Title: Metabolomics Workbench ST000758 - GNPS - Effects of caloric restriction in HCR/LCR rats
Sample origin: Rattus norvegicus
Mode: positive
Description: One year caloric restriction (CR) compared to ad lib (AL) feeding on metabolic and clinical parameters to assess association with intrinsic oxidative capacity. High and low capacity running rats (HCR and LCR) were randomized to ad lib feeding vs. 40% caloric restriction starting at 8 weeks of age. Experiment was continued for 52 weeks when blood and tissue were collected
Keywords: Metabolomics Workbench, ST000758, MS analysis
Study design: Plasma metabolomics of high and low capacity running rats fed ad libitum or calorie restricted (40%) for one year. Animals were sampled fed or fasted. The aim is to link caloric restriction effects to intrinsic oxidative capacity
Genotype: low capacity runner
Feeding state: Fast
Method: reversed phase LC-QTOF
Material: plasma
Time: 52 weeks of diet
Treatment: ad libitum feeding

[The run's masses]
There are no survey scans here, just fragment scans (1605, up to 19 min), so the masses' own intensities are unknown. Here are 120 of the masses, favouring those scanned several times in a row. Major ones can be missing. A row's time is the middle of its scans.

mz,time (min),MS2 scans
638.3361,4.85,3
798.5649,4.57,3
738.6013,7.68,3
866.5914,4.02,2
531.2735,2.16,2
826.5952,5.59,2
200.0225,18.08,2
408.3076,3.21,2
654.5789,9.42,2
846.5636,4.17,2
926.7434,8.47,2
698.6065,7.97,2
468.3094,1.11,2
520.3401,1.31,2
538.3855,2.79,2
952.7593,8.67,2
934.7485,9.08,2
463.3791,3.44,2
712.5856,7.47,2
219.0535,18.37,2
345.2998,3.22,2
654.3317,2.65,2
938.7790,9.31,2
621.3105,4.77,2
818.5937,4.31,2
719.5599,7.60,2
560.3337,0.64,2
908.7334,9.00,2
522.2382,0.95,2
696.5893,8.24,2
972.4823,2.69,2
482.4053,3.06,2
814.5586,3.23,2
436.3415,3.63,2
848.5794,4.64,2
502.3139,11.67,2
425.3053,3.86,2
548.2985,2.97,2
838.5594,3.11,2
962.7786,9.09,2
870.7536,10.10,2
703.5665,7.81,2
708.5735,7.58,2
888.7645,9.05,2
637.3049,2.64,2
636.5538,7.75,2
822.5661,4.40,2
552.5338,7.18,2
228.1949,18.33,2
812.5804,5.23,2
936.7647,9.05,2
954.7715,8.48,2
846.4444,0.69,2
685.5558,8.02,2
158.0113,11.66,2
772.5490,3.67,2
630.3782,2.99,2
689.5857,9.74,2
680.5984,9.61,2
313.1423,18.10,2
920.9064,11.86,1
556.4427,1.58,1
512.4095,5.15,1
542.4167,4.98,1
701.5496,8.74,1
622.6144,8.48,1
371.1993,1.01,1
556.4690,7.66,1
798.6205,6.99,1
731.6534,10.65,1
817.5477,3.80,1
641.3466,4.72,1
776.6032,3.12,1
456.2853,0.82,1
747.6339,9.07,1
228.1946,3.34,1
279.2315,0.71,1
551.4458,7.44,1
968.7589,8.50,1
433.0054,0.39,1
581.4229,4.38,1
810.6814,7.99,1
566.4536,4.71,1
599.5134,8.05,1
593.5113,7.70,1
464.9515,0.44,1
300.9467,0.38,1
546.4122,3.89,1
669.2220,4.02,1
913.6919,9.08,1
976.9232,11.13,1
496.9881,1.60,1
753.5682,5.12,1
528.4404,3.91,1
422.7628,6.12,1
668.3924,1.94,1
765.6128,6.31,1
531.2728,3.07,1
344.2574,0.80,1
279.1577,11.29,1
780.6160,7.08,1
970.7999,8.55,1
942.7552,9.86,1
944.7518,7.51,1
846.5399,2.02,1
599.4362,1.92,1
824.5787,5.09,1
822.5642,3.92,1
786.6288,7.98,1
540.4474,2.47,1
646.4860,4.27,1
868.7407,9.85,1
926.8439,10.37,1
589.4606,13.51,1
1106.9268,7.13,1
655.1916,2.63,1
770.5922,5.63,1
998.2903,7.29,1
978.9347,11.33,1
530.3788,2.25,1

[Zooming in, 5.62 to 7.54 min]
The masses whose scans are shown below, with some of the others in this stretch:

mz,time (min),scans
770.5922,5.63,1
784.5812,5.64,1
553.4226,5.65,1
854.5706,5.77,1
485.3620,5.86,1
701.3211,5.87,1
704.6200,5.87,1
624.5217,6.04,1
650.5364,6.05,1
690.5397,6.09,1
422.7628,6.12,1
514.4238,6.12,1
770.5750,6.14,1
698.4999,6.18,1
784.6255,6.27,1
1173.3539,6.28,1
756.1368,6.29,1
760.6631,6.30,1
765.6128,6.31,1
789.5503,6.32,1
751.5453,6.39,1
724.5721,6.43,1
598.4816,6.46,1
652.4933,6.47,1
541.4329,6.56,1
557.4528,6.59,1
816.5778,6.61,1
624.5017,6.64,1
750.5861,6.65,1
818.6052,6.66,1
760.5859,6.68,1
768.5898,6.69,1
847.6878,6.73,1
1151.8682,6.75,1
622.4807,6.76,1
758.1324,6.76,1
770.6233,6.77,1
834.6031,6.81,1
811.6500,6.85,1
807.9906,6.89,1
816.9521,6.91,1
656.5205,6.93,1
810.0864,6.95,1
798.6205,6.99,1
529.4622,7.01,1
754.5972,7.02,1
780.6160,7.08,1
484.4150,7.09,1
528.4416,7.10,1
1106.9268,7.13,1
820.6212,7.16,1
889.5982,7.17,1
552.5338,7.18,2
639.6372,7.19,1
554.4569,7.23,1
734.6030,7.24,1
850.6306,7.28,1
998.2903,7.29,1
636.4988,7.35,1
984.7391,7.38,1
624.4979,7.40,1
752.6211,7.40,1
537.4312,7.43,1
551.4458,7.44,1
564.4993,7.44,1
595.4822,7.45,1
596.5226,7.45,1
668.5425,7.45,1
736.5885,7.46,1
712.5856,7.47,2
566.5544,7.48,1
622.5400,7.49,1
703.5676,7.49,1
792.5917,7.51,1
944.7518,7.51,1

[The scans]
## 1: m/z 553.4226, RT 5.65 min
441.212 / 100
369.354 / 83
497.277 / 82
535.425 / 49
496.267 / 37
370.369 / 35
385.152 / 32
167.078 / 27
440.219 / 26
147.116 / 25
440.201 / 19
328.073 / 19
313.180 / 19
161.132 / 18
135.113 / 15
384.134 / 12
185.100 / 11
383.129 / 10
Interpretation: Ion formula probably C36H57O4+. Another ion of the same compound would help confirm this.

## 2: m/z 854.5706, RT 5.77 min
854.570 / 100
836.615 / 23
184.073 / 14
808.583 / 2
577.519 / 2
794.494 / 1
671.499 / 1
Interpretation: Lipid: PC 42:10 (C50H80NO8P, [M+H]+).
Peak assignments: 184.073 C5H15NO4P+ | 577.519 C37H69O4+ | 854.570 C50H81NO8P+ (precursor)

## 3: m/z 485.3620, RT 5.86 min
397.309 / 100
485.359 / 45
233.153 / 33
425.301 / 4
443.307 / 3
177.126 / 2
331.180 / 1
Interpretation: Ion formula probably C31H49O4+. Confidence 0.72.
Peak assignments: 233.153 C15H21O2+ | 397.309 C27H41O2+ loss of C4H8O2 | 485.359 C31H49O4+ (precursor)

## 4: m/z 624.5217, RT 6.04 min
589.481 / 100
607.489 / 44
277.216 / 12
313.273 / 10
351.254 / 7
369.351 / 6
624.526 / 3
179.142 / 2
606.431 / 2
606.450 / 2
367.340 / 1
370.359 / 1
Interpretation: Ion C37H70NO6+, likely [M+NH4]+ of C37H66O6; structure open. Confidence 0.99. Likely class: Glycerolipids.
Peak assignments: 277.216 C18H29O2+ | 313.273 C19H37O3+ | 351.254 C21H35O4+ | 589.481 C37H65O5+ loss of H2O + NH3 | 624.526 C37H70NO6+ (precursor)

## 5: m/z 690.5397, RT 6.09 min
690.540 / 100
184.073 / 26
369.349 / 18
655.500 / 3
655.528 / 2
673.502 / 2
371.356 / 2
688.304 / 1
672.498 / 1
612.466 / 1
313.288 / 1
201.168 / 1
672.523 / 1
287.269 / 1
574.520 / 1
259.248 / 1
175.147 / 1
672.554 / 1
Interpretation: ether phosphatidylcholine; PC O-30:1; C38H76NO7P; [M+H]+.
Peak assignments: 184.073 C5H15NO4P+ | 313.288 C23H37+ | 690.540 C38H77NO7P+ (precursor)

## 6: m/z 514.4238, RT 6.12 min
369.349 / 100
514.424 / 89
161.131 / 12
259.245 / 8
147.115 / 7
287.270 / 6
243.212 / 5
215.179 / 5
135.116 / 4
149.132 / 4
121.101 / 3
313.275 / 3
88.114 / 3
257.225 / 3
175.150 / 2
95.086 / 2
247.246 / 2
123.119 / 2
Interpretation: Ion formula probably C33H56NO3+. Confidence 0.86.
Peak assignments: 215.179 C16H23+ | 243.212 C18H27+ | 369.349 C27H45+ loss of C6H11NO3 | 514.424 C33H56NO3+ (precursor)

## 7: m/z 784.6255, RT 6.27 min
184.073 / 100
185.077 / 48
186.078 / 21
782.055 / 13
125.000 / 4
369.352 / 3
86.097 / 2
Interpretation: The ion is C45H87NO7P+. Confidence 0.97. Likely class: Glycerophospholipids.
Peak assignments: 125.000 C2H6O4P+ | 184.073 C5H15NO4P+

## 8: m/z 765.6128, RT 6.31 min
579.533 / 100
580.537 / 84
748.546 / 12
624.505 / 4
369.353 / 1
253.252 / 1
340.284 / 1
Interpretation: Ion formula probably C48H81N2O5+. Confidence 0.62.
Peak assignments: 579.533 C37H71O4+ loss of C11H10N2O | 580.537 C39H68N2O+•

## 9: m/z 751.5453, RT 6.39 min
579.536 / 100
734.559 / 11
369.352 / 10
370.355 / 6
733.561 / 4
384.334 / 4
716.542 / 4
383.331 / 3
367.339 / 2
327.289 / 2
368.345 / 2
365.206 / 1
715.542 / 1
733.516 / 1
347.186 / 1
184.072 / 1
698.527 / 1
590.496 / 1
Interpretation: Ion formula probably C40H80O10P+.
Peak assignments: 369.352 C27H45+ | 579.536 C37H71O4+ loss of C3H9O6P

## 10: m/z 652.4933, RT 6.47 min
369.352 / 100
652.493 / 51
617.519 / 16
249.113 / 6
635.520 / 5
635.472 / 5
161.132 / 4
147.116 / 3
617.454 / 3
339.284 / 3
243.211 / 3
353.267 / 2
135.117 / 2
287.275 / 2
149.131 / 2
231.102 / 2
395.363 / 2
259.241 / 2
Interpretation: Ion C41H66NO5+, likely [M+NH4]+ of C41H62O5; structure open. Confidence 0.96. Likely class: Steroids and steroid derivatives.
Peak assignments: 249.113 C14H17O4+ | 369.352 C27H45+ | 652.493 C41H66NO5+ (precursor)

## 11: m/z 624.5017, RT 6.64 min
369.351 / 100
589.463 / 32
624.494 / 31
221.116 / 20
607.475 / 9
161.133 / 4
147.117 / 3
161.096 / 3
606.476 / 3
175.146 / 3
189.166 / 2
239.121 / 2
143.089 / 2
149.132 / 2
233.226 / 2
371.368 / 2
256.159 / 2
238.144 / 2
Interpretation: Ion C40H66NO4+, likely [M+NH4]+ of C40H62O4; structure open. Confidence 0.97. Likely class: Steroids and steroid derivatives.
Peak assignments: 161.133 C12H17+ | 369.351 C27H45+ | 589.463 C40H61O3+ loss of H2O + NH3 | 607.475 C40H63O4+ loss of NH3 | 624.494 C40H66NO4+ (precursor)
Structure candidates for C40H62O4 [M+NH4]+, most likely first: CC(C)CCCC(C)C1CCC2C3CC=C4CC(OC(=O)CCCCOC(=O)C5CC6C=CC5C6)CCC4(C)C3CCC12C, p=11% | none of these, p=89%

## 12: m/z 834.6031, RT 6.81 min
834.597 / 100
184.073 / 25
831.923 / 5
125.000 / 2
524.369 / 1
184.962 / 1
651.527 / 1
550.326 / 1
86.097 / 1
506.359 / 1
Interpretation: Fragments are those of a phosphatidylcholine. Mass fits PC 40:6, C48H84NO8P, as [M+H]+.
Peak assignments: 125.000 C2H6O4P+ | 184.073 C5H15NO4P+ | 524.369 C26H55NO7P+ | 834.597 C48H85NO8P+ (precursor)

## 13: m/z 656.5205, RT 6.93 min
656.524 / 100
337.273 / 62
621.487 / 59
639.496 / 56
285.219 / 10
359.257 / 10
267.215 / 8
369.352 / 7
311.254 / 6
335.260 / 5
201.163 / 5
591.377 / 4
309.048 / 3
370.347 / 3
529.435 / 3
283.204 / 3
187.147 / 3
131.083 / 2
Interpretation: Fragments are those of a diacylglycerol. Mass fits DG 18:2_20:5, C41H66O5, as [M+NH4]+.
Peak assignments: 187.147 C14H19+ | 201.163 C15H21+ | 335.260 C21H35O3+ | 337.273 C21H37O3+ | 359.257 C23H35O3+ | 369.352 C27H45+ | 370.347 C26H44N+ | 621.487 C41H65O4+ loss of H2O + NH3 | 639.496 C41H67O5+ loss of NH3 | 656.524 C41H70NO5+ (precursor)

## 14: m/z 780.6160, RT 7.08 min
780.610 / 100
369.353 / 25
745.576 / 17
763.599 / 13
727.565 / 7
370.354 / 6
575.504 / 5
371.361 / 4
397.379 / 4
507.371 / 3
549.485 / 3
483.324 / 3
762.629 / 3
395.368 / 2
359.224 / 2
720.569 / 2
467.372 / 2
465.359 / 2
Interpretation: Neutral losses: H2O + NH3 to 745.576.

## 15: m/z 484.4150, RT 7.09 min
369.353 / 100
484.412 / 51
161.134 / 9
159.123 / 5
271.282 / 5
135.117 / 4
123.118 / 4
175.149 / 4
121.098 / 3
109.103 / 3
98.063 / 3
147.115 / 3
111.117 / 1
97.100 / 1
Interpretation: The ion is C32H54NO2+. Confidence 0.95. Likely class: Steroids and steroid derivatives.
Peak assignments: 135.117 C10H15+ | 161.134 C12H17+ | 369.353 C27H45+ loss of C5H9NO2 | 484.412 C32H54NO2+ (precursor)

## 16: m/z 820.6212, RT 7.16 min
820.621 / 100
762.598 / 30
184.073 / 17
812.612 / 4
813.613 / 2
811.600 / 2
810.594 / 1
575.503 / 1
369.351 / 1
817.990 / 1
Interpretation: [M+H]+ of PC O-40:6, C48H86NO7P (rule-based lipid annotation).
Peak assignments: 184.073 C5H15NO4P+ | 575.503 C37H67O4+ | 762.598 C46H83O6P+• | 820.621 C48H87NO7P+ (precursor)

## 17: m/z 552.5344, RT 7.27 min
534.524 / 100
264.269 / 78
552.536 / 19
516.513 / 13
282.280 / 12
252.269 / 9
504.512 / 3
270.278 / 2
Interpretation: The fragments point to ceramide: Cer 18:1;O2/17:0, C35H69NO3, [M+H]+.
Peak assignments: 252.269 C17H34N+ | 264.269 C18H34N+ | 282.280 C18H36NO+ | 516.513 C35H66NO+ loss of 2 H2O | 534.524 C35H68NO2+ loss of H2O | 552.536 C35H70NO3+ (precursor)

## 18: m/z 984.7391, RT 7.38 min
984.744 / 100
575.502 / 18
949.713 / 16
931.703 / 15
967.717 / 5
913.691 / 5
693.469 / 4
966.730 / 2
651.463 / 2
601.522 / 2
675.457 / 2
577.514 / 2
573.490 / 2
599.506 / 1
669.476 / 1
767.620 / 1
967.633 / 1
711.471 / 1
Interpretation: Neutral losses: NH3 to 967.717, H2O to 966.730.

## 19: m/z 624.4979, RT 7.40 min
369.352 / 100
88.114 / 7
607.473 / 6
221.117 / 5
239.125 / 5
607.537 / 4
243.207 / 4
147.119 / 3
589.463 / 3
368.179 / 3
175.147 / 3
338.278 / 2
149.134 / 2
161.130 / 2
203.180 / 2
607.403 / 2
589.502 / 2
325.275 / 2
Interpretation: Ion C40H66NO4+, likely [M+NH4]+ of C40H62O4; structure open. Confidence 0.93. Likely class: Steroids and steroid derivatives.
Peak assignments: 221.117 C13H17O3+ | 369.352 C27H45+ | 607.473 C40H63O4+ loss of NH3
Structure candidates for C40H62O4 [M+NH4]+, most likely first: CC(C)CCCC(C)C1CCC2C3CC=C4CC(OC(=O)CCCCOC(=O)C5CC6C=CC5C6)CCC4(C)C3CCC12C, p=11% | none of these, p=89%

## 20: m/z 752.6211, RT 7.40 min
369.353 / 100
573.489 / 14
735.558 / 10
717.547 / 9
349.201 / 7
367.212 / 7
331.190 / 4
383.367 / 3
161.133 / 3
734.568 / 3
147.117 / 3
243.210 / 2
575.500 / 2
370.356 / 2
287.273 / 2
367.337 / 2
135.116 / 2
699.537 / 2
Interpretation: Ion formula probably C48H82NO5+. Confidence 0.69.
Peak assignments: 349.201 C20H29O5+ | 369.353 C27H45+ | 573.489 C37H65O4+ loss of C11H17NO

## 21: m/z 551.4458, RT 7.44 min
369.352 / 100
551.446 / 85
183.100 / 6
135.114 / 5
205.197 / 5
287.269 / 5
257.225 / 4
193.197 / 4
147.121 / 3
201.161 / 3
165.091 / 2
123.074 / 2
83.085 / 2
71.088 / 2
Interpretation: Likely the lipid CE 10:3;O (C37H58O3, [M+H]+). Confidence 0.72.
Peak assignments: 205.197 C15H25+ | 257.225 C19H29+ | 369.352 C27H45+ loss of C10H14O3 | 551.446 C37H59O3+ (precursor)

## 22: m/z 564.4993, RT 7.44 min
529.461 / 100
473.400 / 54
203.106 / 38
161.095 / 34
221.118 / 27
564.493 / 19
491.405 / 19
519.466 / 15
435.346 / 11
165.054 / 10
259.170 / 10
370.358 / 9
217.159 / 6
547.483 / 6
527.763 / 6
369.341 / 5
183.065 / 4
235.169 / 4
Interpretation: Ion C35H66NO4+, likely [M+NH4]+ of C35H62O4; structure open. Confidence 0.98. Likely class: Fatty Acyls.
Peak assignments: 165.054 C9H9O3+ | 183.065 C9H11O4+ | 203.106 C13H15O2+ | 217.159 C15H21O+ | 221.118 C13H17O3+ | 259.170 C17H23O2+ | 435.346 C27H47O4+ loss of C8H19N | 519.466 C33H61NO3+• | 529.461 C35H61O3+ loss of H2O + NH3 | 564.493 C35H66NO4+ (precursor)
Structure candidates for C35H62O4 [M+NH4]+, most likely first: CCCCCCCCCCCCCCCCCCOC(=O)CC(O)c1cc(C(C)(C)C)c(O)c(C(C)(C)C)c1, p=32% | CCCCCCCCCCCCCCCCCCOC(=O)C(CO)c1cc(C(C)(C)C)c(O)c(C(C)(C)C)c1, p=4% | CCCCCCCCCCCCCCCCCCOC(=O)C(O)Cc1cc(C(C)(C)C)c(O)c(C(C)(C)C)c1, p=4% | CCCCCCCCCCCCCCCCCCOC(=O)CCc1cc(C(C)(C)C)c(OO)c(C(C)(C)C)c1, p=4% | none of these, p=56%

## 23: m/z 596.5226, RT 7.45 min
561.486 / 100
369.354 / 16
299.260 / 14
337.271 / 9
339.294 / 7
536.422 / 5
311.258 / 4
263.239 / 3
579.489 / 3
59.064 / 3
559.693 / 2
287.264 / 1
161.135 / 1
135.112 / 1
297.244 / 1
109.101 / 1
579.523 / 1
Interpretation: Ion formula probably C36H70NO5+.
Peak assignments: 299.260 C18H35O3+ | 311.258 C19H35O3+ | 561.486 C36H65O4+ loss of H2O + NH3

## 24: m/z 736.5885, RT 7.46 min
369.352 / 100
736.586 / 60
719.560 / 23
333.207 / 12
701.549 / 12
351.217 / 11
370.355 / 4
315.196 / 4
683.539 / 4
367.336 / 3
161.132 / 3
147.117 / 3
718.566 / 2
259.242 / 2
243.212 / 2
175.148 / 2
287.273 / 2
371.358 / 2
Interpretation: Ion C47H78NO5+, likely [M+NH4]+ of C47H74O5; structure open. Confidence 0.94. Likely class: Steroids and steroid derivatives.
Peak assignments: 333.207 C20H29O4+ | 351.217 C20H31O5+ | 369.352 C27H45+ | 701.549 C47H73O4+ loss of H2O + NH3 | 719.560 C47H75O5+ loss of NH3 | 736.586 C47H78NO5+ (precursor)

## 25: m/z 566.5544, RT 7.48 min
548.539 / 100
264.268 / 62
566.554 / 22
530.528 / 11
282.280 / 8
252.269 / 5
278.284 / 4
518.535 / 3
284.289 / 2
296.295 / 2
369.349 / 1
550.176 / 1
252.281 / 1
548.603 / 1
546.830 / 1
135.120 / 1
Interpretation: Ion C36H72NO3+, likely [M+H]+ of C36H71NO3; structure open. Confidence 0.96. Likely class: Sphingolipids.
Peak assignments: 252.269 C17H34N+ | 264.268 C18H34N+ | 278.284 C19H36N+ | 282.280 C18H36NO+ | 530.528 C36H68NO+ loss of 2 H2O | 548.539 C36H70NO2+ loss of H2O | 566.554 C36H72NO3+ (precursor)

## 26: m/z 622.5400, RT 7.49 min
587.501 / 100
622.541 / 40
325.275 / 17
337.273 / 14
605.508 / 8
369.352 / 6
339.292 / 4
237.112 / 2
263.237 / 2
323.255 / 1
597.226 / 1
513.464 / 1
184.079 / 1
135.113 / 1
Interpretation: Ion formula probably C38H72NO5+.
Peak assignments: 325.275 C20H37O3+ | 337.273 C21H37O3+ | 339.292 C21H39O3+ | 587.501 C38H67O4+ loss of H2O + NH3 | 622.541 C38H72NO5+ (precursor)

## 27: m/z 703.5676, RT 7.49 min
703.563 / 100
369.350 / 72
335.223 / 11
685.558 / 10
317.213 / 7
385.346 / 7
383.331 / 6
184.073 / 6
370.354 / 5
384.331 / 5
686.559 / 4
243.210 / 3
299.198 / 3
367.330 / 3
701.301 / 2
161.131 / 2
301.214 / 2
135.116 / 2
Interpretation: The ion is C47H75O4+. Confidence 0.93. Likely class: Steroids and steroid derivatives.
Peak assignments: 317.213 C20H29O3+ | 335.223 C20H31O4+ | 369.350 C27H45+ | 383.331 C27H43O+ | 385.346 C27H45O+ | 685.558 C47H73O3+ loss of H2O | 703.563 C47H75O4+ (precursor)

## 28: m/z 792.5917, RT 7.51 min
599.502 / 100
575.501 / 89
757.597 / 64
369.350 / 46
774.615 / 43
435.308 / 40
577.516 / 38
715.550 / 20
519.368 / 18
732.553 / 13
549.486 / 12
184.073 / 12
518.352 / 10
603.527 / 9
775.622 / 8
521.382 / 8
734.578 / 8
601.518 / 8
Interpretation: Ion formula probably C46H83NO7P+. This spectrum alone may not be enough to confirm it. Confidence 0.50.
Peak assignments: 184.073 C5H15NO4P+ | 369.350 C27H45+ | 549.486 C35H65O4+ | 575.501 C37H67O4+ | 577.516 C37H69O4+ | 599.502 C39H67O4+ loss of C7H16NO3P | 601.518 C39H69O4+ loss of C7H14NO3P

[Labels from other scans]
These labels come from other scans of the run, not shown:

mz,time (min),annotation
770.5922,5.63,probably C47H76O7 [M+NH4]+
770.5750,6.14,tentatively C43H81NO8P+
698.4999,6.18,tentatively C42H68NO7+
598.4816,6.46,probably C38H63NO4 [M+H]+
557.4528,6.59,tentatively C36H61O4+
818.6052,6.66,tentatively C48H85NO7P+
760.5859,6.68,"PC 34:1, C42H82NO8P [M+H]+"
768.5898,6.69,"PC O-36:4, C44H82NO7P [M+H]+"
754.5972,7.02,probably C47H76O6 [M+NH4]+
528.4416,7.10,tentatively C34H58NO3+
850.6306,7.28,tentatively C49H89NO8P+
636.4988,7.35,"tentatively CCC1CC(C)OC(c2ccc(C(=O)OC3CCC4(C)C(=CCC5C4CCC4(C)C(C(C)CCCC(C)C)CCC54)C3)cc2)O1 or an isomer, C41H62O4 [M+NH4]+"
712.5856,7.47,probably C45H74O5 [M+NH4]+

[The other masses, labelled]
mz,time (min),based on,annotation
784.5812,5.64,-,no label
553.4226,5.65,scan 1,tentatively C36H57O4+
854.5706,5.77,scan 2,"PC 42:10, C50H80NO8P [M+H]+"
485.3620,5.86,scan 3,tentatively C31H49O4+
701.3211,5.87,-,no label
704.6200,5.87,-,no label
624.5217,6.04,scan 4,probably C37H66O6 [M+NH4]+
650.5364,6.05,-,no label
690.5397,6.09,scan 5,"PC O-30:1, C38H76NO7P [M+H]+"
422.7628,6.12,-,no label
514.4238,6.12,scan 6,tentatively C33H56NO3+
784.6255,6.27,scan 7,C45H87NO7P+
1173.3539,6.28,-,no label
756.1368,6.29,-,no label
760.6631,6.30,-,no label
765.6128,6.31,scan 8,tentatively C48H81N2O5+
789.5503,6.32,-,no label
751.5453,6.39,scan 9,tentatively C40H80O10P+
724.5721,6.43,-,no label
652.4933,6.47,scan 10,probably C41H62O5 [M+NH4]+
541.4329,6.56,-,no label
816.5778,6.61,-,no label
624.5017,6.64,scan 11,probably C40H62O4 [M+NH4]+
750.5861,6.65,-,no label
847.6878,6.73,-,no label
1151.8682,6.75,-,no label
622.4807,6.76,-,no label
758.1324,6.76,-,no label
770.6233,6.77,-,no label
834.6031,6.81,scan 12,"PC 40:6, C48H84NO8P [M+H]+"
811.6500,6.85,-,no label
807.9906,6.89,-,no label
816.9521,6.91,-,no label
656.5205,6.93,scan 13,"DG 18:2_20:5, C41H66O5 [M+NH4]+"
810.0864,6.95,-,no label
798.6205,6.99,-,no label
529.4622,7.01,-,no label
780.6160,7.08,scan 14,no label
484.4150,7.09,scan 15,C32H54NO2+
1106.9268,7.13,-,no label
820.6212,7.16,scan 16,"PC O-40:6, C48H86NO7P [M+H]+"
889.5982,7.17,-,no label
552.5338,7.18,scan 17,"Cer 18:1;O2/17:0, C35H69NO3 [M+H]+"
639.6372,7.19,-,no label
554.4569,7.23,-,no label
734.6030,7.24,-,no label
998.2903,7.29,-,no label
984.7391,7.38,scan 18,no label
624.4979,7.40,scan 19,probably C40H62O4 [M+NH4]+
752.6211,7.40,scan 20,tentatively C48H82NO5+
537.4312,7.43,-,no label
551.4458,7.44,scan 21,"likely CE 10:3;O, C37H58O3 [M+H]+"
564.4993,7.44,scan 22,probably C35H62O4 [M+NH4]+
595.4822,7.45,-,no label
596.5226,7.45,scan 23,tentatively C36H70NO5+
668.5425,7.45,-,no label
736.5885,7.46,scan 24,probably C47H74O5 [M+NH4]+
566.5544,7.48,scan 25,probably C36H71NO3 [M+H]+
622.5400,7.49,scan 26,tentatively C38H72NO5+
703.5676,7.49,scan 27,C47H75O4+
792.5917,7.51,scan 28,tentatively C46H83NO7P+
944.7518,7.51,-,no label